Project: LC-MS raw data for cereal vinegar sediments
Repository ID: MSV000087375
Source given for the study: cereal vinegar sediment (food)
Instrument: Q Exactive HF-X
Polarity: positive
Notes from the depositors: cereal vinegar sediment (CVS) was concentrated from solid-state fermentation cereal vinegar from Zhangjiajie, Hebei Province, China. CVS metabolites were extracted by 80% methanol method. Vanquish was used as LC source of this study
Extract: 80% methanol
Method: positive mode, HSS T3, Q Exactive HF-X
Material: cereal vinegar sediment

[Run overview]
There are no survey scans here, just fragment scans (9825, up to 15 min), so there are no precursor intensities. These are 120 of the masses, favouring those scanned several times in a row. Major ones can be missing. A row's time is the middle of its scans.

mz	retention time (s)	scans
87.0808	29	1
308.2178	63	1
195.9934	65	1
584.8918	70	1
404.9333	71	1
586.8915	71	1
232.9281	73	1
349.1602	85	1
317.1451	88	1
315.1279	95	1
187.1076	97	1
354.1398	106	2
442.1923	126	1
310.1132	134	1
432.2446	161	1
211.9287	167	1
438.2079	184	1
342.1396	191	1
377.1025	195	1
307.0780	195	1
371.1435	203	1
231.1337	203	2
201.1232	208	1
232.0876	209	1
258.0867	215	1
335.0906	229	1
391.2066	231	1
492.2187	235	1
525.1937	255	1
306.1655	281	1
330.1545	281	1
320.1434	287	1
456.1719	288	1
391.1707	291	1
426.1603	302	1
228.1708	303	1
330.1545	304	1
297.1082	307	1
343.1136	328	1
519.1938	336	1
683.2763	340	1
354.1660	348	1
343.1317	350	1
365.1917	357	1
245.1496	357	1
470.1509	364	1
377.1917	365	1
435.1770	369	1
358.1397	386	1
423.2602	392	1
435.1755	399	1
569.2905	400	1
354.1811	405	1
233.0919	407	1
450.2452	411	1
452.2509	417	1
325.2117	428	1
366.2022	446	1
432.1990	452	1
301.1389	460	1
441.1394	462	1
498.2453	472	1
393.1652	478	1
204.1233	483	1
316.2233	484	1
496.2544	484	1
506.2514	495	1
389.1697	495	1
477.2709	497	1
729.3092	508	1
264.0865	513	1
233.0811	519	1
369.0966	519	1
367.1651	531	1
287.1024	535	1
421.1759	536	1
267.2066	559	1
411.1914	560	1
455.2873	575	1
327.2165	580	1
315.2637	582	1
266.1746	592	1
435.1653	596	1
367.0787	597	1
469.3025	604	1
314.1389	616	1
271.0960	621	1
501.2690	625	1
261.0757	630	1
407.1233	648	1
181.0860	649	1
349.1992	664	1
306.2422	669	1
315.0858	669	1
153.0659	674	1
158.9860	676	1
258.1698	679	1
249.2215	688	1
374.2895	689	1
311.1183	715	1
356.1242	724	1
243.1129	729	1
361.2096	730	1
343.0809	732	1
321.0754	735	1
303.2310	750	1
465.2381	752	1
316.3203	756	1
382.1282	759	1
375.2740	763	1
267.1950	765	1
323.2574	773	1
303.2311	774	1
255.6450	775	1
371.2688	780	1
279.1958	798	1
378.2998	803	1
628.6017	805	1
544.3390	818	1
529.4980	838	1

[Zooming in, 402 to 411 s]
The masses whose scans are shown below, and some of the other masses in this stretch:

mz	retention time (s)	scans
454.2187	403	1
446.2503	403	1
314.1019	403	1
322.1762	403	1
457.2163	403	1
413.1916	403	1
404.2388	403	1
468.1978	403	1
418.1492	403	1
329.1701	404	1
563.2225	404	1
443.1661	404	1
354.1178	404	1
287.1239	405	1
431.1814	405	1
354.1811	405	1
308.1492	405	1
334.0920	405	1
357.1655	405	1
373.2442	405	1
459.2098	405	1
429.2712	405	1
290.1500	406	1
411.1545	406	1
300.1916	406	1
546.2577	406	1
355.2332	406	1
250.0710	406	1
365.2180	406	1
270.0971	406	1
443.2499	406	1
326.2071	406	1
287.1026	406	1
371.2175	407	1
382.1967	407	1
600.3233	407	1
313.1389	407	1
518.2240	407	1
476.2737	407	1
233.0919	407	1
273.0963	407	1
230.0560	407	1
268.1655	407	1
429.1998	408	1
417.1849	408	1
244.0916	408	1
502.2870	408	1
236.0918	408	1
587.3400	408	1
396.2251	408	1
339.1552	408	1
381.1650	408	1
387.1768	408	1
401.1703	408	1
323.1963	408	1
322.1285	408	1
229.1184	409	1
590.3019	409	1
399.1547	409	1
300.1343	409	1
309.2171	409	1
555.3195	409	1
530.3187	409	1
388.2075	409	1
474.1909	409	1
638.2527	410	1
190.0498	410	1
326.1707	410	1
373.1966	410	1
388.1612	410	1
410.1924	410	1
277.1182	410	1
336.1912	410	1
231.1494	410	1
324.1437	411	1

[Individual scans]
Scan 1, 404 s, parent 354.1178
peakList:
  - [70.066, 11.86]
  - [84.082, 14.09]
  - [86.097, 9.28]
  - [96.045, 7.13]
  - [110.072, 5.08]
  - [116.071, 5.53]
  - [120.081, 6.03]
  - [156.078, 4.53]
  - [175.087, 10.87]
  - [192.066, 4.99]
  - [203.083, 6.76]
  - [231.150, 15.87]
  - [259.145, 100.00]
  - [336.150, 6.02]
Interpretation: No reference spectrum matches. Formula: undetermined. Fragments with one fitting formula: 120.081 C8H10N+, 116.071 C5H10NO2+, 110.072 C5H8N3+, 96.045 C5H6NO+, 86.097 C5H12N+, 84.082 C5H10N+, 70.066 C4H8N+.

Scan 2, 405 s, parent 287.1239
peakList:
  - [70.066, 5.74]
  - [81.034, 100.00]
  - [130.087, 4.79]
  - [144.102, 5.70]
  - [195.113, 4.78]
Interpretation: The ion is C12H19N2O6+. Estimated probability 0.97.
Annotated peaks:
  70.066 C4H8N+
  81.034 C5H5O+
  130.087 C6H12NO2+
  144.102 C7H14NO2+
  195.113 C10H15N2O2+ loss of C2H4O4

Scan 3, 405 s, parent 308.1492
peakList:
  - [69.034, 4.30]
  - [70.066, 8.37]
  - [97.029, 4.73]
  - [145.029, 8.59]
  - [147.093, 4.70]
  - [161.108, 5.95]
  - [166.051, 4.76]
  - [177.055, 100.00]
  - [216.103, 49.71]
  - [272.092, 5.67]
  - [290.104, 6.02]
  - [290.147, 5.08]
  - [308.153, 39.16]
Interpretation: Ion C16H22NO5+, likely [M+H]+ of C16H21NO5; structure open. Estimated probability 0.81.
Annotated peaks:
  69.034 C4H5O+
  70.066 C4H8N+
  97.029 C5H5O2+
  145.029 C9H5O2+
  166.051 C8H8NO3+
  177.055 C10H9O3+
  216.103 C13H14NO2+ loss of C3H8O3
  308.153 C16H22NO5+ precursor
Chance of each structure for C16H21NO5 [M+H]+:
  COc1cc(C=CC(=O)NC(CC(C)C)C(=O)O)ccc1O, p=13%
  COC(=O)C(NC(=O)C=Cc1ccc(O)c(OC)c1)C(C)C, p=4%
  none of these, p=83%

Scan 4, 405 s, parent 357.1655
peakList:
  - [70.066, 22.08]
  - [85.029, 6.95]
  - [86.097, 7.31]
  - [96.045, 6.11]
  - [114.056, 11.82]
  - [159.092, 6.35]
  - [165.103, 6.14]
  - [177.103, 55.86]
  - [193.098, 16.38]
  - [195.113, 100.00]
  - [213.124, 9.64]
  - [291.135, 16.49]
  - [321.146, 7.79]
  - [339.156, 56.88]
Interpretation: The ion is C16H25N2O7+. Estimated probability 0.99.
Annotated peaks:
  70.066 C4H8N+
  85.029 C4H5O2+
  86.097 C5H12N+
  96.045 C5H6NO+
  114.056 C5H8NO2+
  159.092 C10H11N2+
  165.103 C9H13N2O+
  177.103 C10H13N2O+
  193.098 C10H13N2O2+
  195.113 C10H15N2O2+
  213.124 C10H17N2O3+
  291.135 C15H19N2O4+
  321.146 C16H21N2O5+ loss of 2 H2O
  339.156 C16H23N2O6+ loss of H2O

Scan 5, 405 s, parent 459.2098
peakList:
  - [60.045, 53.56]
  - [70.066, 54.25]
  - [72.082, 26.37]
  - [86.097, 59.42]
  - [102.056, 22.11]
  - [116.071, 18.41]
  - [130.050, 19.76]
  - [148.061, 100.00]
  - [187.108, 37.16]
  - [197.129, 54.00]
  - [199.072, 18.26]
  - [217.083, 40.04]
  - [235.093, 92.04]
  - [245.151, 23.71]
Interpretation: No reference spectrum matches. Formula: undetermined. Fragments with one fitting formula: 130.050 C5H8NO3+, 116.071 C5H10NO2+, 102.056 C4H8NO2+, 86.097 C5H12N+, 72.082 C4H10N+, 70.066 C4H8N+, 60.045 C2H6NO+. Commonly read as 86.097 (leucine or isoleucine immonium), 70.066 (proline immonium), though other structures fit.

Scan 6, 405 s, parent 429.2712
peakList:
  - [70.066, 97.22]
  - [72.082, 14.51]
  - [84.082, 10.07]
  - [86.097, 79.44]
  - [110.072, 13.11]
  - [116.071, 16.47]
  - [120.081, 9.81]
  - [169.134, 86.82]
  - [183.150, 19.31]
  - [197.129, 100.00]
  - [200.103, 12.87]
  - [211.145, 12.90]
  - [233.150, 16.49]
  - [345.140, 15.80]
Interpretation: The ion is C20H37N4O6+. Estimated probability 0.99. Class: Polypeptides.
Annotated peaks:
  70.066 C4H8N+
  72.082 C4H10N+
  84.082 C5H10N+
  86.097 C5H12N+
  110.072 C5H8N3+
  116.071 C5H10NO2+
  120.081 C8H10N+
  169.134 C9H17N2O+
  183.150 C10H19N2O+
  197.129 C10H17N2O2+
  200.103 C8H14N3O3+
  211.145 C11H19N2O2+
  233.150 C10H21N2O4+

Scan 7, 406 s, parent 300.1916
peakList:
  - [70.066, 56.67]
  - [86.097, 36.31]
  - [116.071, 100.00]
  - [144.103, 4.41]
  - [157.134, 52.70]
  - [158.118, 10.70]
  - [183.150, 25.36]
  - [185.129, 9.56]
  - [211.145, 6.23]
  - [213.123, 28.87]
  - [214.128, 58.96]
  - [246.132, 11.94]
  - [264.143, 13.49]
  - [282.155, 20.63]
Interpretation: Tentative composition C14H26N3O4+. Estimated probability 0.57. Class: Carboxylic acids and derivatives.
Annotated peaks:
  70.066 C4H8N+
  86.097 C5H12N+
  116.071 C5H10NO2+
  144.103 C7H14NO2+
  157.134 C8H17N2O+
  158.118 C8H16NO2+
  183.150 C10H19N2O+
  185.129 C9H17N2O2+
  211.145 C11H19N2O2+ loss of C3H7NO2
  213.123 C10H17N2O3+ loss of C4H9NO
Chance of each structure for C14H25N3O4 [M+H]+:
  Leu-Ala-Pro, CC(C)CC(N)C(=O)NC(C)C(=O)N1CCCC1C(=O)O, p=14%
  Ala-Ile-Pro, CCC(C)C(NC(=O)C(C)N)C(=O)N1CCCC1C(=O)O, p=10%
  Ile-Ala-Pro, CCC(C)C(N)C(=O)NC(C)C(=O)N1CCCC1C(=O)O, p=8%
  Ala-Leu-Pro, CC(C)CC(NC(=O)C(C)N)C(=O)N1CCCC1C(=O)O, p=6%
  none of these, p=62%

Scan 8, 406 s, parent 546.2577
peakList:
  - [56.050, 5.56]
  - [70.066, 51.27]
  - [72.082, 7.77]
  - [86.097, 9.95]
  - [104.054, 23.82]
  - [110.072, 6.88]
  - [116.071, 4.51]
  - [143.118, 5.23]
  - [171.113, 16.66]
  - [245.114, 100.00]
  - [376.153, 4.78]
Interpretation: Ion C23H40N5O8S+, likely [M+H]+ of C23H39N5O8S; structure open. Estimated probability 0.99.
Annotated peaks:
  56.050 C3H6N+
  70.066 C4H8N+
  72.082 C4H10N+
  86.097 C5H12N+
  104.054 C4H10NS+
  110.072 C5H8N3+
  116.071 C5H10NO2+
  143.118 C7H15N2O+
  171.113 C8H15N2O2+
  245.114 C10H17N2O5+
  376.153 C10H26N5O8S+

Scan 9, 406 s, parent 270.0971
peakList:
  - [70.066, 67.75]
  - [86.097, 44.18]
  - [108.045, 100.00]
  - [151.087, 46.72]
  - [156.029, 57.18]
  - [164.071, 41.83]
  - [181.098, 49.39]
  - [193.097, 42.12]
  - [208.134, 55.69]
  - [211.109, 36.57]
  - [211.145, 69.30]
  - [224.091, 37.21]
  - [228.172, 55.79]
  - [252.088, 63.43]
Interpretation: The ion is C12H16NO6+. Estimated probability 0.92.
Annotated peaks:
  70.066 C4H8N+
  86.097 C5H12N+
  108.045 C6H6NO+
  156.029 C6H6NO4+
  164.071 C9H10NO2+
  252.088 C12H14NO5+ loss of H2O

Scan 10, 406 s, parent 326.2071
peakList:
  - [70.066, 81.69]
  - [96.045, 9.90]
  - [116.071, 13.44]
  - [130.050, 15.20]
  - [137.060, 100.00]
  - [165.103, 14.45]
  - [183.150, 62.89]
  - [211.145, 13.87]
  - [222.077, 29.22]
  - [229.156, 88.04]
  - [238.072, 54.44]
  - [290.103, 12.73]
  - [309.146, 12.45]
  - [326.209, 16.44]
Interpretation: Ion C16H28N3O4+, likely [M+H]+ of C16H27N3O4; structure open. Estimated probability 1.00.
Annotated peaks:
  70.066 C4H8N+
  96.045 C5H6NO+
  116.071 C5H10NO2+
  130.050 C5H8NO3+
  137.060 C8H9O2+
  165.103 C9H13N2O+
  183.150 C10H19N2O+
  211.145 C11H19N2O2+
  229.156 C11H21N2O3+ loss of C5H7NO
  326.209 C16H28N3O4+ precursor

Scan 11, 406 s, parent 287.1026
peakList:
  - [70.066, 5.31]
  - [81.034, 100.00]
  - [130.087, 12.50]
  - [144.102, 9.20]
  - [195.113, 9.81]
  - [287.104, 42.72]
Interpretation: Tentative composition C15H15N2O4+. Estimated probability 0.80.
Annotated peaks:
  70.066 C4H8N+
  81.034 C5H5O+
  287.104 C15H15N2O4+ precursor

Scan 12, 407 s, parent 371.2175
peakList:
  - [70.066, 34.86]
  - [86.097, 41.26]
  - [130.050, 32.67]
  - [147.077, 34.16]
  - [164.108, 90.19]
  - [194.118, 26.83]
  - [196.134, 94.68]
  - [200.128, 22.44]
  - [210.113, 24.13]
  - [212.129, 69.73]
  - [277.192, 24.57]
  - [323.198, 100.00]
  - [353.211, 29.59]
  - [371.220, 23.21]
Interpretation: The ion is C18H31N2O6+. Estimated probability 0.99.
Annotated peaks:
  70.066 C4H8N+
  86.097 C5H12N+
  130.050 C5H8NO3+
  147.077 C5H11N2O3+
  164.108 C10H14NO+
  194.118 C11H16NO2+
  196.134 C11H18NO2+
  200.128 C10H18NO3+
  210.113 C11H16NO3+
  212.129 C11H18NO3+
  277.192 C16H25N2O2+ loss of C2H6O4
  323.198 C17H27N2O4+ loss of CH4O2
  371.220 C18H31N2O6+ precursor

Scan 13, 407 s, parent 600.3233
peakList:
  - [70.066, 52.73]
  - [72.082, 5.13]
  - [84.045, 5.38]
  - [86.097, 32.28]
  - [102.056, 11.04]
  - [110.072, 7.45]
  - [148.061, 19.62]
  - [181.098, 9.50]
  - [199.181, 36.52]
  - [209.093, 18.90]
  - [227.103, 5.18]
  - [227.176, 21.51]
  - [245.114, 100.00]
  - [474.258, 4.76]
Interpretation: Ion C27H46N5O10+, likely [M+H]+ of C27H45N5O10; structure open. Estimated probability 1.00. Class: Polypeptides.
Annotated peaks:
  70.066 C4H8N+
  72.082 C4H10N+
  84.045 C4H6NO+
  86.097 C5H12N+
  102.056 C4H8NO2+
  110.072 C5H8N3+
  148.061 C5H10NO4+
  181.098 C9H13N2O2+
  199.181 C11H23N2O+
  209.093 C10H13N2O3+
  227.176 C12H23N2O2+
  245.114 C10H17N2O5+
  474.258 C20H36N5O8+

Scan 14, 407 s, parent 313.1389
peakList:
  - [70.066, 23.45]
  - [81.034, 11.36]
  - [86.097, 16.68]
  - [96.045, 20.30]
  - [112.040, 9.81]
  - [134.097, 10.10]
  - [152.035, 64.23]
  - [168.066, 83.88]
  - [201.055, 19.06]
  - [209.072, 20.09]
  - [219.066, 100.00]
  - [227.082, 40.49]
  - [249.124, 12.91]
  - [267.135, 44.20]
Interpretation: Tentative composition C14H21N2O6+. This scan alone may not settle the call. Estimated probability 0.85.
Annotated peaks:
  70.066 C4H8N+
  81.034 C5H5O+
  86.097 C5H12N+
  96.045 C5H6NO+
  112.040 C5H6NO2+
  134.097 C9H12N+
  152.035 C7H6NO3+
  168.066 C8H10NO3+
  201.055 C12H9O3+
  209.072 C13H9N2O+
  219.066 C12H11O4+
  227.082 C13H11N2O2+
  249.124 C13H17N2O3+ loss of CH2O2 + H2O
  267.135 C13H19N2O4+ loss of CH2O2

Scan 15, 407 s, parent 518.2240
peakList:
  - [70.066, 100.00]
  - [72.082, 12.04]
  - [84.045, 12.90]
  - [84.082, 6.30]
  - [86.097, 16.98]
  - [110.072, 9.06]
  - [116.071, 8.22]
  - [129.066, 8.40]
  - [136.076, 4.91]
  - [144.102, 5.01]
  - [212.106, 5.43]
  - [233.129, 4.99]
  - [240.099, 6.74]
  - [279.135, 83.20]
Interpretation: Ion C24H32N5O8+, likely [M+H]+ of C24H31N5O8; structure open. Estimated probability 0.99.
Annotated peaks:
  70.066 C4H8N+
  72.082 C4H10N+
  84.045 C4H6NO+
  84.082 C5H10N+
  86.097 C5H12N+
  110.072 C5H8N3+
  116.071 C5H10NO2+
  129.066 C5H9N2O2+
  136.076 C8H10NO+
  144.102 C7H14NO2+
  233.129 C13H17N2O2+
  240.099 C10H14N3O4+
  279.135 C14H19N2O4+

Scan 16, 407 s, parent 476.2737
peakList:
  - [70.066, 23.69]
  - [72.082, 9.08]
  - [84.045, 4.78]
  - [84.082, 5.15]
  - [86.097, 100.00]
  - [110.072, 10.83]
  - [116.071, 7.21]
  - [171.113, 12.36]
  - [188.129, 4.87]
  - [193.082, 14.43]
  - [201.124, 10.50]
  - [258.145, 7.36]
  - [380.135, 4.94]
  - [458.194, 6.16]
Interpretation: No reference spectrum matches. Formula: undetermined. Fragments with one fitting formula: 171.113 C8H15N2O2+, 116.071 C5H10NO2+, 110.072 C5H8N3+, 86.097 C5H12N+, 84.082 C5H10N+, 72.082 C4H10N+, 70.066 C4H8N+. Commonly read as 86.097 (leucine or isoleucine immonium), 70.066 (proline immonium), though other structures fit.

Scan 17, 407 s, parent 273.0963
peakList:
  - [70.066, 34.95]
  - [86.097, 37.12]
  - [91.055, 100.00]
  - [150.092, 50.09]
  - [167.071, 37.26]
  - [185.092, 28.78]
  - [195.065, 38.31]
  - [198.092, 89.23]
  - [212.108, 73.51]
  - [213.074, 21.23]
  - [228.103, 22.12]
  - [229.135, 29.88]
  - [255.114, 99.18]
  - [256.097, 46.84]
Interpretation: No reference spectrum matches. Formula: undetermined. Fragments with one fitting formula: 150.092 C9H12NO+, 91.055 C7H7+, 86.097 C5H12N+, 70.066 C4H8N+. Commonly read as 91.055 (benzyl or tropylium), 86.097 (leucine or isoleucine immonium), 70.066 (proline immonium), though other structures fit.

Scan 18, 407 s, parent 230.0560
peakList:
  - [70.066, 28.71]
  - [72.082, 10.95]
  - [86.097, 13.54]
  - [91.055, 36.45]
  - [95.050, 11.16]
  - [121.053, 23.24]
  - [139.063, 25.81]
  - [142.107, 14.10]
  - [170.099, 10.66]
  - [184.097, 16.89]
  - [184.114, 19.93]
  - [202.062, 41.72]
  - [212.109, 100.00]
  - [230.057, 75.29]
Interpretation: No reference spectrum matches. Formula: undetermined. Losses from the precursor: CO to 202.062. Fragments with one fitting formula: 95.050 C6H7O+, 91.055 C7H7+. Commonly read as 91.055 (benzyl or tropylium), though other structures fit.

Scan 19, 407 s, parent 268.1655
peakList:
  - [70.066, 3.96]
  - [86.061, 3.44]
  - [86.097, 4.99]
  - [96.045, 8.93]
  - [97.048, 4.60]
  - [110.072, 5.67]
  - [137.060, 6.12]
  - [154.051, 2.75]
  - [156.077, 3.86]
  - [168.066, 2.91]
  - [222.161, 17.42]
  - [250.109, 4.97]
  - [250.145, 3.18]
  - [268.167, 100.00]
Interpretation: Ion C13H22N3O3+, likely [M+H]+ of C13H21N3O3; structure open. Estimated probability 0.83.
Annotated peaks:
  70.066 C4H8N+
  86.061 C4H8NO+
  86.097 C5H12N+
  96.045 C5H6NO+
  110.072 C5H8N3+
  137.060 C8H9O2+
  154.051 C7H8NO3+
  156.077 C6H10N3O2+
  168.066 C8H10NO3+
  222.161 C12H20N3O+ loss of CH2O2
  268.167 C13H22N3O3+ precursor
Chance of each structure for C13H21N3O3 [M+H]+:
  His-C7:0, CCCCCCC(=O)NC(Cc1ncc[nH]1)C(=O)O, p=25%
  2-(heptanoylamino)-3-(1H-imidazol-5-yl)propanoic acid, CCCCCCC(=O)NC(Cc1cnc[nH]1)C(=O)O (in silico), p=11%
  none of these, p=64%

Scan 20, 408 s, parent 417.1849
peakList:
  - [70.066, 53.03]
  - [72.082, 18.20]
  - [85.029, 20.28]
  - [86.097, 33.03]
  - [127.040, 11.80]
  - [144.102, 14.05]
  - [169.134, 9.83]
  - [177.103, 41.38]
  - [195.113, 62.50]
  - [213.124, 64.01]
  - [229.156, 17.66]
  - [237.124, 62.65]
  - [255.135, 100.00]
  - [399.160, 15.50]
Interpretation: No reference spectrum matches. Ranked ion formulas (unconfirmed): C22H29N2O4S+, score 0.12. Fragments with one fitting formula: 144.102 C7H14NO2+, 127.040 C6H7O3+, 86.097 C5H12N+, 85.029 C4H5O2+, 72.082 C4H10N+, 70.066 C4H8N+. Commonly read as 86.097 (leucine or isoleucine immonium), 70.066 (proline immonium), though other structures fit.

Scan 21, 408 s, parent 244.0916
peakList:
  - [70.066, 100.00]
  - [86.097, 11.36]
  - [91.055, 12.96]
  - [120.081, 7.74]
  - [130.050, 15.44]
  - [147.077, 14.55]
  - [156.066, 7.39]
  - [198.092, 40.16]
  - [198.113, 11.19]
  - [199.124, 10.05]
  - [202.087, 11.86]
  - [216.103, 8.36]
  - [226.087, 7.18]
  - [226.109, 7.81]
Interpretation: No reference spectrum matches. Formula: undetermined. Fragments with one fitting formula: 156.066 C7H10NO3+, 147.077 C5H11N2O3+, 130.050 C5H8NO3+, 91.055 C7H7+.

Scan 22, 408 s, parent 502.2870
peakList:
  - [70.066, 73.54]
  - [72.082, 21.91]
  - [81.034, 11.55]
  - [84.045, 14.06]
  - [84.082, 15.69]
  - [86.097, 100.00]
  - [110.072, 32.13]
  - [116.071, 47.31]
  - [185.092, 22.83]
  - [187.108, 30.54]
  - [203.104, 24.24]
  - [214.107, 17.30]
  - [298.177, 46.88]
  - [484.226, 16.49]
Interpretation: Ion C22H40N5O8+, likely [M+H]+ of C22H39N5O8; structure open. Estimated probability 0.94.
Annotated peaks:
  70.066 C4H8N+
  72.082 C4H10N+
  81.034 C5H5O+
  84.045 C4H6NO+
  84.082 C5H10N+
  86.097 C5H12N+
  110.072 C5H8N3+
  116.071 C5H10NO2+
  185.092 C8H13N2O3+
  187.108 C8H15N2O3+
  203.104 C8H15N2O4+
  214.107 C8H14N4O3+•
  298.177 C14H24N3O4+

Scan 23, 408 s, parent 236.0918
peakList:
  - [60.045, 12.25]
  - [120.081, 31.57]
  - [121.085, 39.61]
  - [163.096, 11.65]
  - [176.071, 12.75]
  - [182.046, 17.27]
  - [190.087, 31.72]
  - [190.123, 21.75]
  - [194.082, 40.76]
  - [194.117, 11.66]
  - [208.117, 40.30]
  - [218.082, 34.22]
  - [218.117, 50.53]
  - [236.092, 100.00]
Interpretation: Tentative composition C12H14NO4+. Estimated probability 0.81.
Annotated peaks:
  60.045 C2H6NO+
  120.081 C8H10N+
  176.071 C10H10NO2+ loss of C2H4O2
  182.046 C8H8NO4+ loss of C4H6
  190.087 C11H12NO2+ loss of CH2O2
  194.082 C10H12NO3+ loss of C2H2O
  218.082 C12H12NO3+ loss of H2O
  236.092 C12H14NO4+ precursor

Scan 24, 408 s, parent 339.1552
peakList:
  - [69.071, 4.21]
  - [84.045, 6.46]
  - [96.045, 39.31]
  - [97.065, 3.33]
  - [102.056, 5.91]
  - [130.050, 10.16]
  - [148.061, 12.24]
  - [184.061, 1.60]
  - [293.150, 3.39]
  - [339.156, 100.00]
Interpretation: The ion is C16H23N2O6+. Estimated probability 1.00. Class: Carboxylic acids and derivatives.
Annotated peaks:
  69.071 C5H9+
  84.045 C4H6NO+
  96.045 C5H6NO+
  97.065 C6H9O+
  102.056 C4H8NO2+
  130.050 C5H8NO3+
  148.061 C5H10NO4+
  184.061 C8H10NO4+
  293.150 C15H21N2O4+ loss of CH2O2
  339.156 C16H23N2O6+ precursor

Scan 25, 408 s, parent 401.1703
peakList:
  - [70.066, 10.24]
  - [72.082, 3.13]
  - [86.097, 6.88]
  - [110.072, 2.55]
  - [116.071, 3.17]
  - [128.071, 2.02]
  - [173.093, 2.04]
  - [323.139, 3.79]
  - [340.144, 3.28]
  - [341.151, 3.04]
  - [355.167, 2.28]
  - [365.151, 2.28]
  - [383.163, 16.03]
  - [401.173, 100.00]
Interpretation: Ion C21H25N2O6+, likely [M+H]+ of C21H24N2O6; structure open. Estimated probability 0.83.
Annotated peaks:
  70.066 C4H8N+
  72.082 C4H10N+
  86.097 C5H12N+
  116.071 C5H10NO2+
  128.071 C6H10NO2+
  173.093 C7H13N2O3+
  323.139 C16H21NO6+•
  340.144 C19H20N2O4+•
  341.151 C19H21N2O4+ loss of C2H4O2
  355.167 C20H23N2O4+ loss of CH2O2
  365.151 C21H21N2O4+ loss of 2 H2O
  383.163 C21H23N2O5+ loss of H2O
  401.173 C21H25N2O6+ precursor

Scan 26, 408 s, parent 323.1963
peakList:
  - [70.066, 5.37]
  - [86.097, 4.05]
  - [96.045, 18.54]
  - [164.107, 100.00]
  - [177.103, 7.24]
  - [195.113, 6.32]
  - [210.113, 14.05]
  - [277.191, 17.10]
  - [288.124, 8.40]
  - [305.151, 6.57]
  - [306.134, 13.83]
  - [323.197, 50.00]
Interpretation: The ion is C17H27N2O4+. Estimated probability 1.00. Class: Carboxylic acids and derivatives.
Annotated peaks:
  70.066 C4H8N+
  86.097 C5H12N+
  96.045 C5H6NO+
  164.107 C10H14NO+
  177.103 C10H13N2O+
  195.113 C10H15N2O2+
  210.113 C11H16NO3+
  277.191 C16H25N2O2+ loss of CH2O2
  323.197 C17H27N2O4+ precursor

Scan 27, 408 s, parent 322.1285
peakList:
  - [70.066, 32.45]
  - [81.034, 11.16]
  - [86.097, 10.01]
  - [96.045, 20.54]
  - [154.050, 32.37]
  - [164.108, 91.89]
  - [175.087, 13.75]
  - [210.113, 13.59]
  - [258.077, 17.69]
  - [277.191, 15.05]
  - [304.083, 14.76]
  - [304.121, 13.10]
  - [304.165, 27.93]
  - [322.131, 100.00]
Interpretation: The ion is C16H20NO6+. Estimated probability 0.99.
Annotated peaks:
  70.066 C4H8N+
  81.034 C5H5O+
  86.097 C5H12N+
  96.045 C5H6NO+
  154.050 C7H8NO3+
  164.108 C10H14NO+
  210.113 C11H16NO3+
  258.077 C14H12NO4+
  322.131 C16H20NO6+ precursor

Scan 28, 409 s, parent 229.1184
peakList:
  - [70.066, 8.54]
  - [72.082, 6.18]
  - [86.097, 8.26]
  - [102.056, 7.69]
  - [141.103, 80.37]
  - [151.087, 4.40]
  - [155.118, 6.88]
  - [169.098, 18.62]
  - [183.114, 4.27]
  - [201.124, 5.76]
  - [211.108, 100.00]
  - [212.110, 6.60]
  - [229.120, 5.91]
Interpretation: The ion is C10H17N2O4+. Estimated probability 1.00. Class: Carboxylic acids and derivatives.
Annotated peaks:
  70.066 C4H8N+
  72.082 C4H10N+
  86.097 C5H12N+
  102.056 C4H8NO2+
  141.103 C7H13N2O+ loss of C3H4O3
  151.087 C8H11N2O+ loss of C2H6O3
  155.118 C8H15N2O+ loss of C2H2O3
  169.098 C8H13N2O2+ loss of C2H4O2
  183.114 C9H15N2O2+ loss of CH2O2
  201.124 C9H17N2O3+ loss of CO
  211.108 C10H15N2O3+ loss of H2O
  229.120 C10H17N2O4+ precursor

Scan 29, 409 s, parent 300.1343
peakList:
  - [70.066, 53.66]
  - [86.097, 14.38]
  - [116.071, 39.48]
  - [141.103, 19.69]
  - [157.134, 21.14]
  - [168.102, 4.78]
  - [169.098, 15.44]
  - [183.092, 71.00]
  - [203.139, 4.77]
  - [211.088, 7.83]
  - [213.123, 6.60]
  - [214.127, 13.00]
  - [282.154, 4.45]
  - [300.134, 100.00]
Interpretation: Tentative composition C16H18N3O3+. Estimated probability 0.51.
Annotated peaks:
  70.066 C4H8N+
  86.097 C5H12N+
  116.071 C5H10NO2+
  141.103 C7H13N2O+
  168.102 C9H14NO2+
  169.098 C8H13N2O2+
  183.092 C12H11N2+
  211.088 C13H11N2O+ loss of C3H7NO2
  300.134 C16H18N3O3+ precursor

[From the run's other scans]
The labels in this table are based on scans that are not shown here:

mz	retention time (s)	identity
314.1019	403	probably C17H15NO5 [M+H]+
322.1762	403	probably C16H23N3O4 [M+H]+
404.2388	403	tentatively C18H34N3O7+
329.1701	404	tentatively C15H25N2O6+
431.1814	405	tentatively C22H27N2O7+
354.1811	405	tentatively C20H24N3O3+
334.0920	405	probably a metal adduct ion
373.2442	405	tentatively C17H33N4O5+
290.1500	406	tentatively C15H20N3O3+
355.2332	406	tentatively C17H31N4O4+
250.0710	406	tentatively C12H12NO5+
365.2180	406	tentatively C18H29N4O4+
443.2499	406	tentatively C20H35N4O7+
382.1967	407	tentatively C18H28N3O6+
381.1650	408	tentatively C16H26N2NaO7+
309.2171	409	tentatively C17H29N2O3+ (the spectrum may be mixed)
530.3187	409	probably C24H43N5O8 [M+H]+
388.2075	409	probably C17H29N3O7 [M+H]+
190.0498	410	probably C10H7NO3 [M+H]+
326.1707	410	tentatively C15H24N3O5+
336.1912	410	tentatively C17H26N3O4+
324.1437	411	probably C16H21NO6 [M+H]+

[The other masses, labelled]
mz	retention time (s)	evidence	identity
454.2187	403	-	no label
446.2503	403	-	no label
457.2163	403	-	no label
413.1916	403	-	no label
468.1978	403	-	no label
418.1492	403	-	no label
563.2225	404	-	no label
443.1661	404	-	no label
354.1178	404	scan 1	no label
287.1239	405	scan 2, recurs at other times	C12H19N2O6+ (perhaps background, or a peak's tail)
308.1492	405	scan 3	probably C16H21NO5 [M+H]+
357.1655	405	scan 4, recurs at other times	C16H25N2O7+ (perhaps background, or a peak's tail)
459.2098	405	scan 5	no label
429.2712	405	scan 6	C20H37N4O6+
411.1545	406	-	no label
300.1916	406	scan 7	tentatively C14H26N3O4+
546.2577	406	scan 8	probably C23H39N5O8S [M+H]+
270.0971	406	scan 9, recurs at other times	C12H16NO6+ (perhaps background, or a peak's tail)
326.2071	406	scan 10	probably C16H27N3O4 [M+H]+
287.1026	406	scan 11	tentatively C15H15N2O4+
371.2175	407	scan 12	C18H31N2O6+
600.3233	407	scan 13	probably C27H45N5O10 [M+H]+
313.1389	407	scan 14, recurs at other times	tentatively C14H21N2O6+ (perhaps background, or a peak's tail)
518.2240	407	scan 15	probably C24H31N5O8 [M+H]+
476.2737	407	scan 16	no label
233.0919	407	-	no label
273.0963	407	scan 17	no label
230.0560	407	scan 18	no label
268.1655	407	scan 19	probably C13H21N3O3 [M+H]+
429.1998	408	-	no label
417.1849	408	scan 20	no label
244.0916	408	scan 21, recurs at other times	no label (perhaps background, or a peak's tail)
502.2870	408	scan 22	probably C22H39N5O8 [M+H]+
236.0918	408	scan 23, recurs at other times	tentatively C12H14NO4+ (perhaps background, or a peak's tail)
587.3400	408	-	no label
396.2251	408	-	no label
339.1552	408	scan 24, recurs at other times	C16H23N2O6+ (perhaps background, or a peak's tail)
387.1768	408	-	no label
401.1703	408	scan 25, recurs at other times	probably C21H24N2O6 [M+H]+ (perhaps background, or a peak's tail)
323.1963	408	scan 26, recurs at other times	C17H27N2O4+ (perhaps background, or a peak's tail)
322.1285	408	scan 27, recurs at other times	C16H20NO6+ (perhaps background, or a peak's tail)
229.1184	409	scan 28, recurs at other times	C10H17N2O4+ (perhaps background, or a peak's tail)
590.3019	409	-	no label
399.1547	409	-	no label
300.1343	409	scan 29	tentatively C16H18N3O3+
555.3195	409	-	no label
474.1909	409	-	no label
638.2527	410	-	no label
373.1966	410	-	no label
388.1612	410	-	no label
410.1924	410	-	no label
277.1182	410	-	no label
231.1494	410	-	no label